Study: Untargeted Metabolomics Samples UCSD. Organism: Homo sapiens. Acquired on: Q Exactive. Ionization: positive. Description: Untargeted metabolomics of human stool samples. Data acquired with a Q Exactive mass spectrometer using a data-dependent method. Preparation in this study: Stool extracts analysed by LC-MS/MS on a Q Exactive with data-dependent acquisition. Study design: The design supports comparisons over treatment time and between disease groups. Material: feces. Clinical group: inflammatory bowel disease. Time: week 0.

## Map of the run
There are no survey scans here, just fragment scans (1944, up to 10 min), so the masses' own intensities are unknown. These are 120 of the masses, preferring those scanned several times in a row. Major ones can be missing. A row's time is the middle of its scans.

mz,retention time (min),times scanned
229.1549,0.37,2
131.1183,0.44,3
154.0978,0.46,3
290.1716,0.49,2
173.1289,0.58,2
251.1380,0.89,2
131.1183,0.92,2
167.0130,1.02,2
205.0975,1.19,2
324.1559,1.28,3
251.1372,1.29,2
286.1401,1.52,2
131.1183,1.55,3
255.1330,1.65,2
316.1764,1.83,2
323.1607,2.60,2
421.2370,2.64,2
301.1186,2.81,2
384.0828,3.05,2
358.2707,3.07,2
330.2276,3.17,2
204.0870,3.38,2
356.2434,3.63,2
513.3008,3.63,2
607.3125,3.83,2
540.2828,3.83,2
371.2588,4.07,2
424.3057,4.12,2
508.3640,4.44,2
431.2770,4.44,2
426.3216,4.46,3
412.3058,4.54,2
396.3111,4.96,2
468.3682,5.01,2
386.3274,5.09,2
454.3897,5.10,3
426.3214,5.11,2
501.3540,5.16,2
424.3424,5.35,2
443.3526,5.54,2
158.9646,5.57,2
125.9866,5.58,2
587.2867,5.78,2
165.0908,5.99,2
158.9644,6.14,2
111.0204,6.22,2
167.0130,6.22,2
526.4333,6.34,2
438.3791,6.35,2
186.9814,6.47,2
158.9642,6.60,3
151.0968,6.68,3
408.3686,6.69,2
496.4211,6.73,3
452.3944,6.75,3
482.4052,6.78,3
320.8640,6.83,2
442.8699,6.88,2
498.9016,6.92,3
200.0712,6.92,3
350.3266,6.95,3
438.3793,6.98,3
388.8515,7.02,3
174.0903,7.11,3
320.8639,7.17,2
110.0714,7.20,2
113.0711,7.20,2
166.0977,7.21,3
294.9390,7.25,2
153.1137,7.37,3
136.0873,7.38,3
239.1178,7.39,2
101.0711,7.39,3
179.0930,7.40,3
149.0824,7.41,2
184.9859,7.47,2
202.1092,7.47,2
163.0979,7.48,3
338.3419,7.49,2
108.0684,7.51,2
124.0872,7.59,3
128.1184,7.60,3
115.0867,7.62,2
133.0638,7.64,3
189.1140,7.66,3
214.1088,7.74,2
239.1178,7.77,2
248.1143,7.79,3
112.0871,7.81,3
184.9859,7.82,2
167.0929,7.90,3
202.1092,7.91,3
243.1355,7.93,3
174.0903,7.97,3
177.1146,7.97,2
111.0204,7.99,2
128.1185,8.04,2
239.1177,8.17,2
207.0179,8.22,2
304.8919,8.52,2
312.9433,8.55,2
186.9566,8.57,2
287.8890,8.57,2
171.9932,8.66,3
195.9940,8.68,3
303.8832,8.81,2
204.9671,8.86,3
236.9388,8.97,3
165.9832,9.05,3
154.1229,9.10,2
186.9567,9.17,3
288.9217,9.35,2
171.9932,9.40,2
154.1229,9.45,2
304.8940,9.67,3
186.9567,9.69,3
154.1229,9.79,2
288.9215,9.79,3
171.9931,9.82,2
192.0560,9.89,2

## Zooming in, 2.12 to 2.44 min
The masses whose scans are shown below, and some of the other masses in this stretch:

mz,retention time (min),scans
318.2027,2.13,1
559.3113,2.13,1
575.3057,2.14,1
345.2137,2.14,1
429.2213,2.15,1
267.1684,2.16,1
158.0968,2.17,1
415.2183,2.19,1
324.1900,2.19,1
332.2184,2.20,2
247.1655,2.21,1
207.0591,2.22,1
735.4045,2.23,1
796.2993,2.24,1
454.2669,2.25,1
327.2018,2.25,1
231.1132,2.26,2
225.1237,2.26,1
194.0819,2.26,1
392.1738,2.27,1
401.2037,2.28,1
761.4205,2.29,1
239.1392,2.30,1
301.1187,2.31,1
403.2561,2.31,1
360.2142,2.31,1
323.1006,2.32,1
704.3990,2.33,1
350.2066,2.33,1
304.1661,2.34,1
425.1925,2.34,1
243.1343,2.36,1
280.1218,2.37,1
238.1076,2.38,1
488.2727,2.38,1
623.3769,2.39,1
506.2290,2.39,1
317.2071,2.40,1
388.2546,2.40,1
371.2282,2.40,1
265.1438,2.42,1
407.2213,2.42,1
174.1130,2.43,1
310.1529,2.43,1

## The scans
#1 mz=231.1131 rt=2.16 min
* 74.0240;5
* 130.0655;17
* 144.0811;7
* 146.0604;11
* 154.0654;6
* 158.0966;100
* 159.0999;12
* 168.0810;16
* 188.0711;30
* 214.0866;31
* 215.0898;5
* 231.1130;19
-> [M+H]+ of Tetrahydroharman-3-carboxylic acid (C13H14N2O2); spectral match. CC1NC(C(=O)O)Cc2c1[nH]c1ccccc21 A positional isomer or stereoisomer could give the same spectrum.
Fragment ions:
74.0240 C2H4NO2+
130.0655 C9H8N+ indolylmethyl (quinolinium)
144.0811 C10H10N+
146.0604 C9H8NO+
154.0654 C11H8N+
158.0966 C11H12N+
168.0810 C12H10N+
188.0711 C11H10NO2+
214.0866 C13H12NO2+
231.1130 C13H15N2O2+ (precursor)

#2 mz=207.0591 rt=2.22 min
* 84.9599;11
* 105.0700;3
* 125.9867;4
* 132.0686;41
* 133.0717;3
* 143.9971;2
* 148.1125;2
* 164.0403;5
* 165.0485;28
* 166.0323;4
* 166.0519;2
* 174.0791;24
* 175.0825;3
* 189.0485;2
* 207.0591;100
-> Likely formula C10H10N2OS ([M+H]+, ion C10H11N2OS+). Confidence 0.95.
Fragment ions:
105.0700 C8H9+
132.0686 C8H8N2+•
164.0403 C8H8N2S+•
165.0485 C8H9N2S+
166.0323 C8H8NOS+
174.0791 C10H10N2O+•
189.0485 C10H9N2S+
207.0591 C10H11N2OS+ (precursor)

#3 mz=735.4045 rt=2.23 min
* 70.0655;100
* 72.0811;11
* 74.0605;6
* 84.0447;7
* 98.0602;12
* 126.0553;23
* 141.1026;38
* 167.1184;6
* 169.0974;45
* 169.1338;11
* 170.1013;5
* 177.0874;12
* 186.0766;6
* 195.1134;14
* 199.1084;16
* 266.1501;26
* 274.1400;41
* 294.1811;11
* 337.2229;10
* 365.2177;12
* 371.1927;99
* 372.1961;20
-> Likely formula C34H54N8O10 ([M+H]+, ion C34H55N8O10+). Confidence 0.77.
Fragment ions:
70.0655 C4H8N+
72.0811 C4H10N+
74.0605 C3H8NO+
84.0447 C4H6NO+
98.0602 C5H8NO+
126.0553 C6H8NO2+
141.1026 C7H13N2O+
167.1184 C9H15N2O+
169.0974 C8H13N2O2+
169.1338 C9H17N2O+
177.0874 C6H13N2O4+
186.0766 C8H12NO4+
195.1134 C10H15N2O2+
199.1084 C9H15N2O3+
266.1501 C13H20N3O3+
274.1400 C11H20N3O5+
294.1811 C15H24N3O3+
Possible structures for C34H54N8O10 [M+H]+ (probability):
CC(N)C(=O)N1CCCC1C(=O)N1CCCC1C(=O)NC(C(=O)N1CCCC1C(=O)N1CCCC1C(=O)NC(C(=O)NCC(=O)O)C(C)O)C(C)C (in silico) 0.12
something else 0.88

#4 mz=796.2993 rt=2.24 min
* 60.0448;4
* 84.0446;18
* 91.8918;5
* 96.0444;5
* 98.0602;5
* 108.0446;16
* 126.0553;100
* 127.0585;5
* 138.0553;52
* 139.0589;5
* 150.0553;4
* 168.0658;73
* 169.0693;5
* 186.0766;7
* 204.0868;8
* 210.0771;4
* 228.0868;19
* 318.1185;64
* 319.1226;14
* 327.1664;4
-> Low-mass fragments fit 168.0658 C8H10NO3+, 138.0553 C7H8NO2+, 126.0553 C6H8NO2+, 108.0446 C6H6NO+, 96.0444 C5H6NO+, 84.0446 C4H6NO+. Commonly read as 84.0446 (glutamate or glutamine fragment), though other structures fit. Formula: undetermined. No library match.

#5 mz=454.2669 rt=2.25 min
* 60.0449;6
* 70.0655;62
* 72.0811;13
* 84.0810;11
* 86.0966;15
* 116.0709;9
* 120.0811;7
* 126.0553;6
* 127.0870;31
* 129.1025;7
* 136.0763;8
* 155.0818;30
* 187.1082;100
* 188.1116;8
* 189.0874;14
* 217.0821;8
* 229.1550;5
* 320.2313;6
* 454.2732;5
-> Tentative composition C21H36N5O6+. This ion alone may not settle the call. Confidence 0.59.
Fragment ions:
60.0449 C2H6NO+
70.0655 C4H8N+
72.0811 C4H10N+
84.0810 C5H10N+
86.0966 C5H12N+
116.0709 C5H10NO2+
120.0811 C8H10N+
126.0553 C6H8NO2+
127.0870 C6H11N2O+
129.1025 C6H13N2O+
136.0763 C8H10NO+
155.0818 C7H11N2O2+
187.1082 C8H15N2O3+
189.0874 C7H13N2O4+
217.0821 C8H13N2O5+
229.1550 C11H21N2O3+

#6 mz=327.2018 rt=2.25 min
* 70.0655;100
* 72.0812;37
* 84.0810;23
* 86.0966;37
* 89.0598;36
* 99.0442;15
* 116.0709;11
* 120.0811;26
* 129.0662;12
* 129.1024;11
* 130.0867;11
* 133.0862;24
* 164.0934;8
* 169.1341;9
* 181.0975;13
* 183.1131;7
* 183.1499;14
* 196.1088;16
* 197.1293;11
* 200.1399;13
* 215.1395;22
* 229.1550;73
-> Low-mass fragments fit 169.1341 C9H17N2O+, 164.0934 C7H10N5+, 133.0862 C6H13O3+, 130.0867 C6H12NO2+, 129.1024 C6H13N2O+, 129.0662 C5H9N2O2+, 120.0811 C8H10N+, 116.0709 C5H10NO2+, 99.0442 C5H7O2+, 89.0598 C4H9O2+, 86.0966 C5H12N+, 84.0810 C5H10N+, 72.0812 C4H10N+, 70.0655 C4H8N+. Commonly read as 133.0862 (polyethylene glycol unit), 120.0811 (phenylalanine immonium), 89.0598 (polyethylene glycol unit), though other structures fit. Formula: undetermined. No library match.

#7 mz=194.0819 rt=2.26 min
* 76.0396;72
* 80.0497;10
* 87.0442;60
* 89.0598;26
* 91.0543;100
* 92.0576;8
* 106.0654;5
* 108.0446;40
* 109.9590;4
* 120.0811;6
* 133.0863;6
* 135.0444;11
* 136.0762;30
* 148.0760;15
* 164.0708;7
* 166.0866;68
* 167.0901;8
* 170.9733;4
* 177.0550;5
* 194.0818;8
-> Likely formula C10H11NO3 ([M+H]+, ion C10H12NO3+). Confidence 0.82.
Fragment ions:
76.0396 C2H6NO2+
80.0497 C5H6N+
87.0442 C4H7O2+
89.0598 C4H9O2+
91.0543 C7H7+
106.0654 C7H8N+
108.0446 C6H6NO+
120.0811 C8H10N+
135.0444 C8H7O2+
136.0762 C8H10NO+
148.0760 C9H10NO+
164.0708 C9H10NO2+
166.0866 C9H12NO2+
177.0550 C10H9O3+
194.0818 C10H12NO3+ (precursor)
Possible structures for C10H11NO3 [M+H]+ (probability):
Phenylacetylglycine, O=C(O)CNC(=O)Cc1ccccc1 0.27
something else 0.73

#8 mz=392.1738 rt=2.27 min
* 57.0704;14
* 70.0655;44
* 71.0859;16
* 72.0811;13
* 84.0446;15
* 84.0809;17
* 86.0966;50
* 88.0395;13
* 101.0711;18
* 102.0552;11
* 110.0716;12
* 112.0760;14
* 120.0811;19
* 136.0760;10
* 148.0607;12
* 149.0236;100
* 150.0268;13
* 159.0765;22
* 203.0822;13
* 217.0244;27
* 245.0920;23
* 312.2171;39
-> Mass differences fit SO3 to 312.2171. Low-mass fragments fit 159.0765 C6H11N2O3+, 136.0760 C8H10NO+, 120.0811 C8H10N+, 112.0760 C6H10NO+, 110.0716 C5H8N3+, 102.0552 C4H8NO2+, 101.0711 C4H9N2O+, 88.0395 C3H6NO2+, 86.0966 C5H12N+, 84.0809 C5H10N+, 84.0446 C4H6NO+, 72.0811 C4H10N+, 71.0859 C5H11+, 70.0655 C4H8N+, 57.0704 C4H9+. Commonly read as 120.0811 (phenylalanine immonium), 86.0966 (leucine or isoleucine immonium), 84.0809 (lysine or pipecolate immonium), though other structures fit. Formula: undetermined. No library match.

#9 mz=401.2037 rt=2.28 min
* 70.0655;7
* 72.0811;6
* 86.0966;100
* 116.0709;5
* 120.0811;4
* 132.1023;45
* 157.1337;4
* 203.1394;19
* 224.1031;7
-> Tentative composition C17H29N4O7+. Confidence 0.67.
Fragment ions:
70.0655 C4H8N+
72.0811 C4H10N+
86.0966 C5H12N+
116.0709 C5H10NO2+
120.0811 C8H10N+
132.1023 C6H14NO2+
157.1337 C8H17N2O+
203.1394 C9H19N2O3+
224.1031 C10H14N3O3+

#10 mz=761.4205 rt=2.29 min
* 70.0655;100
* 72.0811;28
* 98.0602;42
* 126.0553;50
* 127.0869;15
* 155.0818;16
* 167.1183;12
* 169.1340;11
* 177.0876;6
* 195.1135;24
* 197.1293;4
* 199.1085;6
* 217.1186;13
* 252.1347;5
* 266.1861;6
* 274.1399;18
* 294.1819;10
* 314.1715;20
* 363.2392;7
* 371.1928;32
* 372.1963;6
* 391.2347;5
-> Low-mass fragments fit 169.1340 C9H17N2O+, 167.1183 C9H15N2O+, 155.0818 C7H11N2O2+, 127.0869 C6H11N2O+, 126.0553 C6H8NO2+, 98.0602 C5H8NO+, 72.0811 C4H10N+, 70.0655 C4H8N+. Commonly read as 70.0655 (proline immonium), though other structures fit. Formula: undetermined. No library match.

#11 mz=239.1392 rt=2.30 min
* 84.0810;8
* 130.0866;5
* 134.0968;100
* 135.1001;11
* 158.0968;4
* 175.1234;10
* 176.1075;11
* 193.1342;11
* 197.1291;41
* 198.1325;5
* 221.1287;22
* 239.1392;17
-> Likely formula C12H18N2O3 ([M+H]+, ion C12H19N2O3+). Confidence 0.99.
Fragment ions:
84.0810 C5H10N+
130.0866 C6H12NO2+
134.0968 C9H12N+
158.0968 C11H12N+
175.1234 C11H15N2+
176.1075 C11H14NO+
193.1342 C11H17N2O+
197.1291 C10H17N2O2+
221.1287 C12H17N2O2+
239.1392 C12H19N2O3+ (precursor)
Possible structures for C12H18N2O3 [M+H]+ (probability):
CC(=O)NC(CCCCn1cccc1)C(=O)O (in silico) 0.13
CC(=O)c1cccn1CCCCC(N)C(=O)O (in silico) 0.06
something else 0.81

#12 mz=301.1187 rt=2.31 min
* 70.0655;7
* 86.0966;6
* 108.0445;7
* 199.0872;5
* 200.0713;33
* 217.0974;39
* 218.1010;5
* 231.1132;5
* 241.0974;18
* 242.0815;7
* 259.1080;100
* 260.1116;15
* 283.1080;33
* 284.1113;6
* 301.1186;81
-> Likely formula C16H16N2O4 ([M+H]+, ion C16H17N2O4+). Confidence 0.97.
Fragment ions:
70.0655 C4H8N+
108.0445 C6H6NO+
199.0872 C12H11N2O+
200.0713 C12H10NO2+
217.0974 C12H13N2O2+
231.1132 C13H15N2O2+
241.0974 C14H13N2O2+
242.0815 C14H12NO3+
259.1080 C14H15N2O3+
283.1080 C16H15N2O3+
301.1186 C16H17N2O4+ (precursor)
Possible structures for C16H16N2O4 [M+H]+ (probability):
CC(=O)Nc1ccc(O)c(-c2cc(NC(C)=O)ccc2O)c1 0.27
CC(=O)Nc1cc(-c2ccc(O)c(NC(C)=O)c2)ccc1O 0.15
CC(=O)c1ccc(O)c(-c2cc(C(C)=O)c(N)c(N)c2O)c1 0.05
something else 0.53

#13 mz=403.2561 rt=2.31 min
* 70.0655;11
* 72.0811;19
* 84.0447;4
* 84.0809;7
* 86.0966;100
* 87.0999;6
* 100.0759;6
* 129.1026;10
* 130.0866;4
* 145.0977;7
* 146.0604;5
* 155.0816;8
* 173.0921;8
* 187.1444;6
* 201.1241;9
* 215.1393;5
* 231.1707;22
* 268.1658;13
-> Likely formula C18H34N4O6 ([M+H]+, ion C18H35N4O6+). Confidence 0.96.
Fragment ions:
70.0655 C4H8N+
72.0811 C4H10N+
84.0447 C4H6NO+
84.0809 C5H10N+
86.0966 C5H12N+
100.0759 C5H10NO+
129.1026 C6H13N2O+
130.0866 C6H12NO2+
145.0977 C6H13N2O2+
146.0604 C9H8NO+
155.0816 C7H11N2O2+
173.0921 C7H13N2O3+
187.1444 C9H19N2O2+
201.1241 C9H17N2O3+
215.1393 C10H19N2O3+
231.1707 C11H23N2O3+
268.1658 C13H22N3O3+

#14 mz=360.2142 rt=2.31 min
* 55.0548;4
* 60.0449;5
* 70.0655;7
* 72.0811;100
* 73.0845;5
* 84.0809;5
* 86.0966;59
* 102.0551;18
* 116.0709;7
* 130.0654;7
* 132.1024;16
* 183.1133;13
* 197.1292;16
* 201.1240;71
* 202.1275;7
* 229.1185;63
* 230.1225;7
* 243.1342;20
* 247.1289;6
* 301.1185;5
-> Likely formula C16H29N3O6 ([M+H]+, ion C16H30N3O6+). Confidence 0.97.
Fragment ions:
55.0548 C4H7+
60.0449 C2H6NO+
70.0655 C4H8N+
72.0811 C4H10N+
84.0809 C5H10N+
86.0966 C5H12N+
102.0551 C4H8NO2+
116.0709 C5H10NO2+
130.0654 C9H8N+
132.1024 C6H14NO2+
183.1133 C9H15N2O2+
197.1292 C10H17N2O2+
201.1240 C9H17N2O3+
229.1185 C10H17N2O4+
243.1342 C11H19N2O4+
247.1289 C10H19N2O5+
Possible structures for C16H29N3O6 [M+H]+ (probability):
Val-Glu-Ile, CCC(C)C(NC(=O)C(CCC(=O)O)NC(=O)C(N)C(C)C)C(=O)O 0.07
Glu-Val-Ile, CCC(C)C(NC(=O)C(NC(=O)C(N)CCC(=O)O)C(C)C)C(=O)O 0.03
something else 0.90

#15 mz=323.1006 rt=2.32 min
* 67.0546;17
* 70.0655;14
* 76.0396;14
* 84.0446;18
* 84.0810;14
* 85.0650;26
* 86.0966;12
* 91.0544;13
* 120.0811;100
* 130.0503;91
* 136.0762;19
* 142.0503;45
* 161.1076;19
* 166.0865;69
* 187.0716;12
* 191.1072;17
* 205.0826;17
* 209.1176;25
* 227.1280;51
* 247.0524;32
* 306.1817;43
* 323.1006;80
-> Appears at about the same time as scan 12, and the two masses fit one molecule, C16H16N2O4, as [M+H]+ there and [M+Na]+ here. So this ion is probably C16H16N2NaO4+.
Fragment ions:
67.0546 C5H7+
70.0655 C4H8N+
76.0396 C2H6NO2+
84.0446 C4H6NO+
84.0810 C5H10N+
85.0650 C5H9O+
91.0544 C7H7+
120.0811 C8H10N+
130.0503 C5H8NO3+
136.0762 C8H10NO+
142.0503 C6H8NO3+
161.1076 C10H13N2+
166.0865 C9H12NO2+
187.0716 C7H11N2O4+
191.1072 C12H15O2+
209.1176 C13H16NNa+•
323.1006 C16H16N2NaO4+ (precursor)

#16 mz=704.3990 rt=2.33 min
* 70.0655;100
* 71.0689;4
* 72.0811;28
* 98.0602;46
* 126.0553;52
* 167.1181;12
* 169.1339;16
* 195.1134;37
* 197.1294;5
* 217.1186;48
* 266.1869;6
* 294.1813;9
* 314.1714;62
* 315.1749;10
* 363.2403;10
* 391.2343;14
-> Low-mass fragments fit 169.1339 C9H17N2O+, 167.1181 C9H15N2O+, 126.0553 C6H8NO2+, 98.0602 C5H8NO+, 72.0811 C4H10N+, 70.0655 C4H8N+. Commonly read as 70.0655 (proline immonium), though other structures fit. Formula: undetermined. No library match.

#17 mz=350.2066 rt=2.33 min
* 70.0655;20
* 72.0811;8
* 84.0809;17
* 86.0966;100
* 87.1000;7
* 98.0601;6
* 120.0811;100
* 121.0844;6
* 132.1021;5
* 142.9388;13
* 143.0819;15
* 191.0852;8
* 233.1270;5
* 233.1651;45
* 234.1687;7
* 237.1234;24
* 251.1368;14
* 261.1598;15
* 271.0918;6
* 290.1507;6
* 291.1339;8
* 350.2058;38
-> [M+H]+ of C18H27N3O4; a weak lead is Phe-Ile-Ala, CCC(C)C(NC(=O)C(N)Cc1ccccc1)C(=O)NC(C)C(=O)O or something close to it. Confidence 0.51. Class: Polypeptides.
Fragment ions:
70.0655 C4H8N+
72.0811 C4H10N+
84.0809 C5H10N+
86.0966 C5H12N+
98.0601 C5H8NO+
120.0811 C8H10N+
132.1021 C6H14NO2+
143.0819 C6H11N2O2+
191.0852 C15H11+
233.1651 C14H21N2O+
237.1234 C12H17N2O3+
261.1598 C15H21N2O2+
290.1507 C15H20N3O3+
291.1339 C15H19N2O4+
350.2058 C18H28N3O4+ (precursor)
Possible structures for C18H27N3O4 [M+H]+ (probability):
Phe-Ile-Ala, CCC(C)C(NC(=O)C(N)Cc1ccccc1)C(=O)NC(C)C(=O)O 0.06
Leu-Phe-Ala, CC(C)CC(N)C(=O)NC(Cc1ccccc1)C(=O)NC(C)C(=O)O 0.06
Ile-Phe-Ala, CCC(C)C(N)C(=O)NC(Cc1ccccc1)C(=O)NC(C)C(=O)O 0.04
Phe-Ala-Ile, CCC(C)C(NC(=O)C(C)NC(=O)C(N)Cc1ccccc1)C(=O)O 0.03
something else 0.81

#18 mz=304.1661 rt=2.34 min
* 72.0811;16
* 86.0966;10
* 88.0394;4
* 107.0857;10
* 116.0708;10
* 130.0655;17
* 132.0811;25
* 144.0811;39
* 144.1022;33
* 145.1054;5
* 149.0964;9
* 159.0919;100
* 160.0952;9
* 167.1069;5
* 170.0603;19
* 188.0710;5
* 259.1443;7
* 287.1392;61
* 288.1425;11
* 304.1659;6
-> [M+H]+ of C16H21N3O3; a weak lead is Val-trp, CC(C)C(N)C(=O)NC(Cc1c[nH]c2ccccc12)C(=O)O or something close to it. A better scan would help confirm this. Confidence 0.55.
Fragment ions:
72.0811 C4H10N+
86.0966 C5H12N+
88.0394 C3H6NO2+
107.0857 C8H11+
116.0708 C5H10NO2+
130.0655 C9H8N+
132.0811 C9H10N+
144.0811 C10H10N+
144.1022 C7H14NO2+
149.0964 C10H13O+
159.0919 C10H11N2+
167.1069 C10H15O2+
170.0603 C11H8NO+
188.0710 C11H10NO2+
259.1443 C15H19N2O2+
287.1392 C16H19N2O3+
304.1659 C16H22N3O3+ (precursor)

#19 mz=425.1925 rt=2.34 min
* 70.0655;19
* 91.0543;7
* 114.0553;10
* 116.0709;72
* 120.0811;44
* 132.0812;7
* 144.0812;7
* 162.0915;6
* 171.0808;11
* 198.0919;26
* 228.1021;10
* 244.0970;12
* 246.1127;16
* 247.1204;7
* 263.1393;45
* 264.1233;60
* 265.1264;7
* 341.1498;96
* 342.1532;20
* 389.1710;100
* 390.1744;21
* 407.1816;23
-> Likely formula C20H28N2O8 ([M+H]+, ion C20H29N2O8+). Confidence 0.95.
Fragment ions:
70.0655 C4H8N+
91.0543 C7H7+
114.0553 C5H8NO2+
116.0709 C5H10NO2+
120.0811 C8H10N+
132.0812 C9H10N+
144.0812 C10H10N+
162.0915 C10H12NO+
171.0808 C12H11O+
198.0919 C13H12NO+
228.1021 C14H14NO2+
244.0970 C14H14NO3+
246.1127 C14H16NO3+
263.1393 C14H19N2O3+
264.1233 C14H18NO4+
341.1498 C19H21N2O4+
389.1710 C20H25N2O6+
407.1816 C20H27N2O7+
Possible structures for C20H28N2O8 [M+H]+ (probability):
O=C(CNC(Cc1ccccc1)C(=O)N1CCCC1C(=O)O)C(O)C(O)C(O)CO (in silico) 0.13
O=C(O)C1CCCN1C(=O)C(Cc1ccccc1)NCC1(O)OC(CO)C(O)C1O (in silico) 0.04
something else 0.83

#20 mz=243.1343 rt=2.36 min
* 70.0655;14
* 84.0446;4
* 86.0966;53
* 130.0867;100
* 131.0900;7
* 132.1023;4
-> Composition C11H19N2O4+; not identified further. Confidence 1.00.
Fragment ions:
70.0655 C4H8N+
84.0446 C4H6NO+
86.0966 C5H12N+
130.0867 C6H12NO2+
132.1023 C6H14NO2+

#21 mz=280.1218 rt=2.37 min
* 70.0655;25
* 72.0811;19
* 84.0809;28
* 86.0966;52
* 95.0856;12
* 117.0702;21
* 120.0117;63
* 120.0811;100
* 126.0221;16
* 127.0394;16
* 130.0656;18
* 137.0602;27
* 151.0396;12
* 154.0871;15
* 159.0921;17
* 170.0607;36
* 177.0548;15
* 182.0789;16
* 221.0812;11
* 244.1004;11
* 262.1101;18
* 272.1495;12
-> Likely formula C11H21NO5S ([M+H]+, ion C11H22NO5S+). A better scan would help confirm this. Confidence 0.88.
Fragment ions:
70.0655 C4H8N+
72.0811 C4H10N+
84.0809 C5H10N+
86.0966 C5H12N+
95.0856 C7H11+
117.0702 C9H9+
120.0117 C3H6NO2S+
120.0811 C8H10N+
126.0221 C2H8NO3S+
127.0394 C6H7O3+
130.0656 C9H8N+
137.0602 C8H9O2+
151.0396 C8H7O3+
154.0871 C8H12NO2+
244.1004 C11H18NO3S+
262.1101 C11H20NO4S+
Possible structures for C11H21NO5S [M+H]+ (probability):
CCCCCC(O)C(SCC(N)C(=O)O)C(=O)O (in silico) 0.12
something else 0.88

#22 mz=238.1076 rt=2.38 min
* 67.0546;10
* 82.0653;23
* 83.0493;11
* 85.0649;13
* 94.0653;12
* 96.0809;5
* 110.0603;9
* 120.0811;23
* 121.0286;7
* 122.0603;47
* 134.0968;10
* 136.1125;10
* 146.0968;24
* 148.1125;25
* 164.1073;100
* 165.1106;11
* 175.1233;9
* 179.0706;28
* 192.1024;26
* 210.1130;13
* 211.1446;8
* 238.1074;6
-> Likely formula C12H15NO4 ([M+H]+, ion C12H16NO4+). Confidence 0.76.
Fragment ions:
67.0546 C5H7+
82.0653 C5H8N+
83.0493 C5H7O+
85.0649 C5H9O+
94.0653 C6H8N+
96.0809 C6H10N+
110.0603 C6H8NO+
120.0811 C8H10N+
121.0286 C7H5O2+
122.0603 C7H8NO+
134.0968 C9H12N+
136.1125 C9H14N+
146.0968 C10H12N+
148.1125 C10H14N+
164.1073 C10H14NO+
179.0706 C10H11O3+
192.1024 C11H14NO2+
210.1130 C11H16NO3+
238.1074 C12H16NO4+ (precursor)

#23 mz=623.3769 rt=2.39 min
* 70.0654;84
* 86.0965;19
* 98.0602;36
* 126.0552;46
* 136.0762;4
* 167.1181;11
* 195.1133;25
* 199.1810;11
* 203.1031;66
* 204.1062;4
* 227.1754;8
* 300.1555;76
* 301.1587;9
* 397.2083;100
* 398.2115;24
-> Likely formula C30H50N6O8 ([M+H]+, ion C30H51N6O8+). Confidence 0.96.
Fragment ions:
70.0654 C4H8N+
86.0965 C5H12N+
98.0602 C5H8NO+
126.0552 C6H8NO2+
136.0762 C8H10NO+
167.1181 C9H15N2O+
195.1133 C10H15N2O2+
199.1810 C11H23N2O+
203.1031 C8H15N2O4+
227.1754 C12H23N2O2+
300.1555 C13H22N3O5+
397.2083 C18H29N4O6+

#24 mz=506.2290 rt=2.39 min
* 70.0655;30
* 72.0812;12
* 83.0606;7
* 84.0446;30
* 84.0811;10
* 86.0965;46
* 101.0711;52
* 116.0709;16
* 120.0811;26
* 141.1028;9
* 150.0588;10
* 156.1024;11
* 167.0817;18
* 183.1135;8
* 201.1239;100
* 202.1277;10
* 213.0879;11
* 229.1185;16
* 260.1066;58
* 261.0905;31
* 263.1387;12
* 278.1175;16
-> Low-mass fragments fit 167.0817 C8H11N2O2+, 156.1024 C8H14NO2+, 141.1028 C7H13N2O+, 120.0811 C8H10N+, 116.0709 C5H10NO2+, 101.0711 C4H9N2O+, 86.0965 C5H12N+, 84.0811 C5H10N+, 84.0446 C4H6NO+, 83.0606 C4H7N2+, 72.0812 C4H10N+, 70.0655 C4H8N+. Commonly read as 120.0811 (phenylalanine immonium), 86.0965 (leucine or isoleucine immonium), 84.0446 (glutamate or glutamine fragment), though other structures fit. Formula candidates: C28H32N3O6+, score 0.32. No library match.

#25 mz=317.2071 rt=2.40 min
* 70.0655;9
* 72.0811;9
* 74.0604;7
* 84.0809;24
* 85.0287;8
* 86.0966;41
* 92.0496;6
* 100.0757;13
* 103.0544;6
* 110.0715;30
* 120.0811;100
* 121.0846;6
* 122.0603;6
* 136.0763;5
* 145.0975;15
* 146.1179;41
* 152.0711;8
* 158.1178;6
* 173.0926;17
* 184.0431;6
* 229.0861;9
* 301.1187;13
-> Tentative composition C15H29N2O5+. This ion alone may not settle the call. Confidence 0.81.
Fragment ions:
70.0655 C4H8N+
72.0811 C4H10N+
74.0604 C3H8NO+
84.0809 C5H10N+
85.0287 C4H5O2+
86.0966 C5H12N+
92.0496 C6H6N+
100.0757 C5H10NO+
103.0544 C8H7+
120.0811 C8H10N+
122.0603 C7H8NO+
136.0763 C8H10NO+
145.0975 C6H13N2O2+
146.1179 C7H16NO2+
152.0711 C8H10NO2+
158.1178 C8H16NO2+
173.0926 C7H13N2O3+

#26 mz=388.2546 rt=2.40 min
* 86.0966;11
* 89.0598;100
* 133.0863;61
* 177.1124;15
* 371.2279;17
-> Likely Octaethylene glycol, OCCOCCOCCOCCOCCOCCOCCOCCO (C16H34O9, [M+NH4]+). Confidence 0.89.
Fragment ions:
89.0598 C4H9O2+
133.0863 C6H13O3+
177.1124 C8H17O4+
371.2279 C16H35O9+
Possible structures for C16H34O9 [M+NH4]+ (probability):
Octaethylene glycol, OCCOCCOCCOCCOCCOCCOCCOCCO 0.89
something else 0.11

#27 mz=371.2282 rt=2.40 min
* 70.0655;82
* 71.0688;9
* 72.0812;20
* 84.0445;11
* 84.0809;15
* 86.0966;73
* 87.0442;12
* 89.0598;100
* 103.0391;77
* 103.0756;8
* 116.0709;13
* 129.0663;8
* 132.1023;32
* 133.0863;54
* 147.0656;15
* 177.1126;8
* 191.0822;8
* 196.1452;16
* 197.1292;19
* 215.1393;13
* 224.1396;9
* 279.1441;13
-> Appears at about the same time as scan 26, and together they fit one molecule, C16H34O9, as [M+NH4]+ there and [M+H]+ here. Going by this scan only: Low-mass fragments fit 133.0863 C6H13O3+, 132.1023 C6H14NO2+, 129.0663 C5H9N2O2+, 116.0709 C5H10NO2+, 103.0756 C5H11O2+, 103.0391 C4H7O3+, 89.0598 C4H9O2+, 87.0442 C4H7O2+, 86.0966 C5H12N+, 84.0809 C5H10N+, 84.0445 C4H6NO+, 72.0812 C4H10N+, 70.0655 C4H8N+. Commonly read as 133.0863 (polyethylene glycol unit), 89.0598 (polyethylene glycol unit), 86.0966 (leucine or isoleucine immonium), though other structures fit. Formula: undetermined. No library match.

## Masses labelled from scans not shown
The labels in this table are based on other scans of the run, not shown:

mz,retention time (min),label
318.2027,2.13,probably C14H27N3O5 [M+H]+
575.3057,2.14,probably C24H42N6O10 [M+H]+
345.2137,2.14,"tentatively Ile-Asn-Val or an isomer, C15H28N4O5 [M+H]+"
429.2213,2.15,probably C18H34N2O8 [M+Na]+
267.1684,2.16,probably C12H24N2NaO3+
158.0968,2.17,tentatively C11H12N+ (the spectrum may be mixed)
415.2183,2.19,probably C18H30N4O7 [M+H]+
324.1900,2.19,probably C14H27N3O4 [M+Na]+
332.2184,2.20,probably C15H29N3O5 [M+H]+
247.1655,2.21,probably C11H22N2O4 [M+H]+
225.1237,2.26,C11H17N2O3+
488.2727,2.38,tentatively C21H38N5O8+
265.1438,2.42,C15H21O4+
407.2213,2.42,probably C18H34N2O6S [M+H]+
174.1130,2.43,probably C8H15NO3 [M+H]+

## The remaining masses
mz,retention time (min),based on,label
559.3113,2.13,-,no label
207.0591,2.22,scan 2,probably C10H10N2OS [M+H]+
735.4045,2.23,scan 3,probably C34H54N8O10 [M+H]+
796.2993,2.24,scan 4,no label
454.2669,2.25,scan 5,tentatively C21H36N5O6+
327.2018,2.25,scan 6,no label
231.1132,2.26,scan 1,"putatively Tetrahydroharman-3-carboxylic acid, C13H14N2O2 [M+H]+"
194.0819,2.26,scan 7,probably C10H11NO3 [M+H]+
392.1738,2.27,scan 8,no label
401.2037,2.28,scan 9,tentatively C17H29N4O7+
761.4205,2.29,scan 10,no label
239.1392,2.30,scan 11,probably C12H18N2O3 [M+H]+
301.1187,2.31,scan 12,probably C16H16N2O4 [M+H]+
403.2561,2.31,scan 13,probably C18H34N4O6 [M+H]+
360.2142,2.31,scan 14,probably C16H29N3O6 [M+H]+
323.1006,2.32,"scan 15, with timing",probably [M+Na]+ of the molecule that gives 301.1187 (C16H16N2O4)
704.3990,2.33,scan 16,no label
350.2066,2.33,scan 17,"tentatively Phe-Ile-Ala or an isomer, C18H27N3O4 [M+H]+"
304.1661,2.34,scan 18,"tentatively Val-trp or an isomer, C16H21N3O3 [M+H]+"
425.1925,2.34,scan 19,probably C20H28N2O8 [M+H]+
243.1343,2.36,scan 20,C11H19N2O4+
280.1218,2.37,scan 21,probably C11H21NO5S [M+H]+
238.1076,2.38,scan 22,probably C12H15NO4 [M+H]+
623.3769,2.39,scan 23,probably C30H50N6O8 [M+H]+
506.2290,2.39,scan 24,no label
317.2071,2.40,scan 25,tentatively C15H29N2O5+
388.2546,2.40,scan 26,"likely Octaethylene glycol, C16H34O9 [M+NH4]+, usually a lab contaminant"
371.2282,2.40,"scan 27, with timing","probably [M+H]+ of the molecule that gives 388.2546 (likely Octaethylene glycol), usually a lab contaminant"
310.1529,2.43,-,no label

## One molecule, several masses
- At 2.31 min, 2 masses probably come from one molecule, C16H16N2O4: 301.1187 [M+H]+ and 323.1006 [M+Na]+.
- At 2.40 min, 2 masses probably come from one molecule, likely Octaethylene glycol (C16H34O9), usually a lab contaminant: 388.2546 [M+NH4]+ and 371.2282 [M+H]+.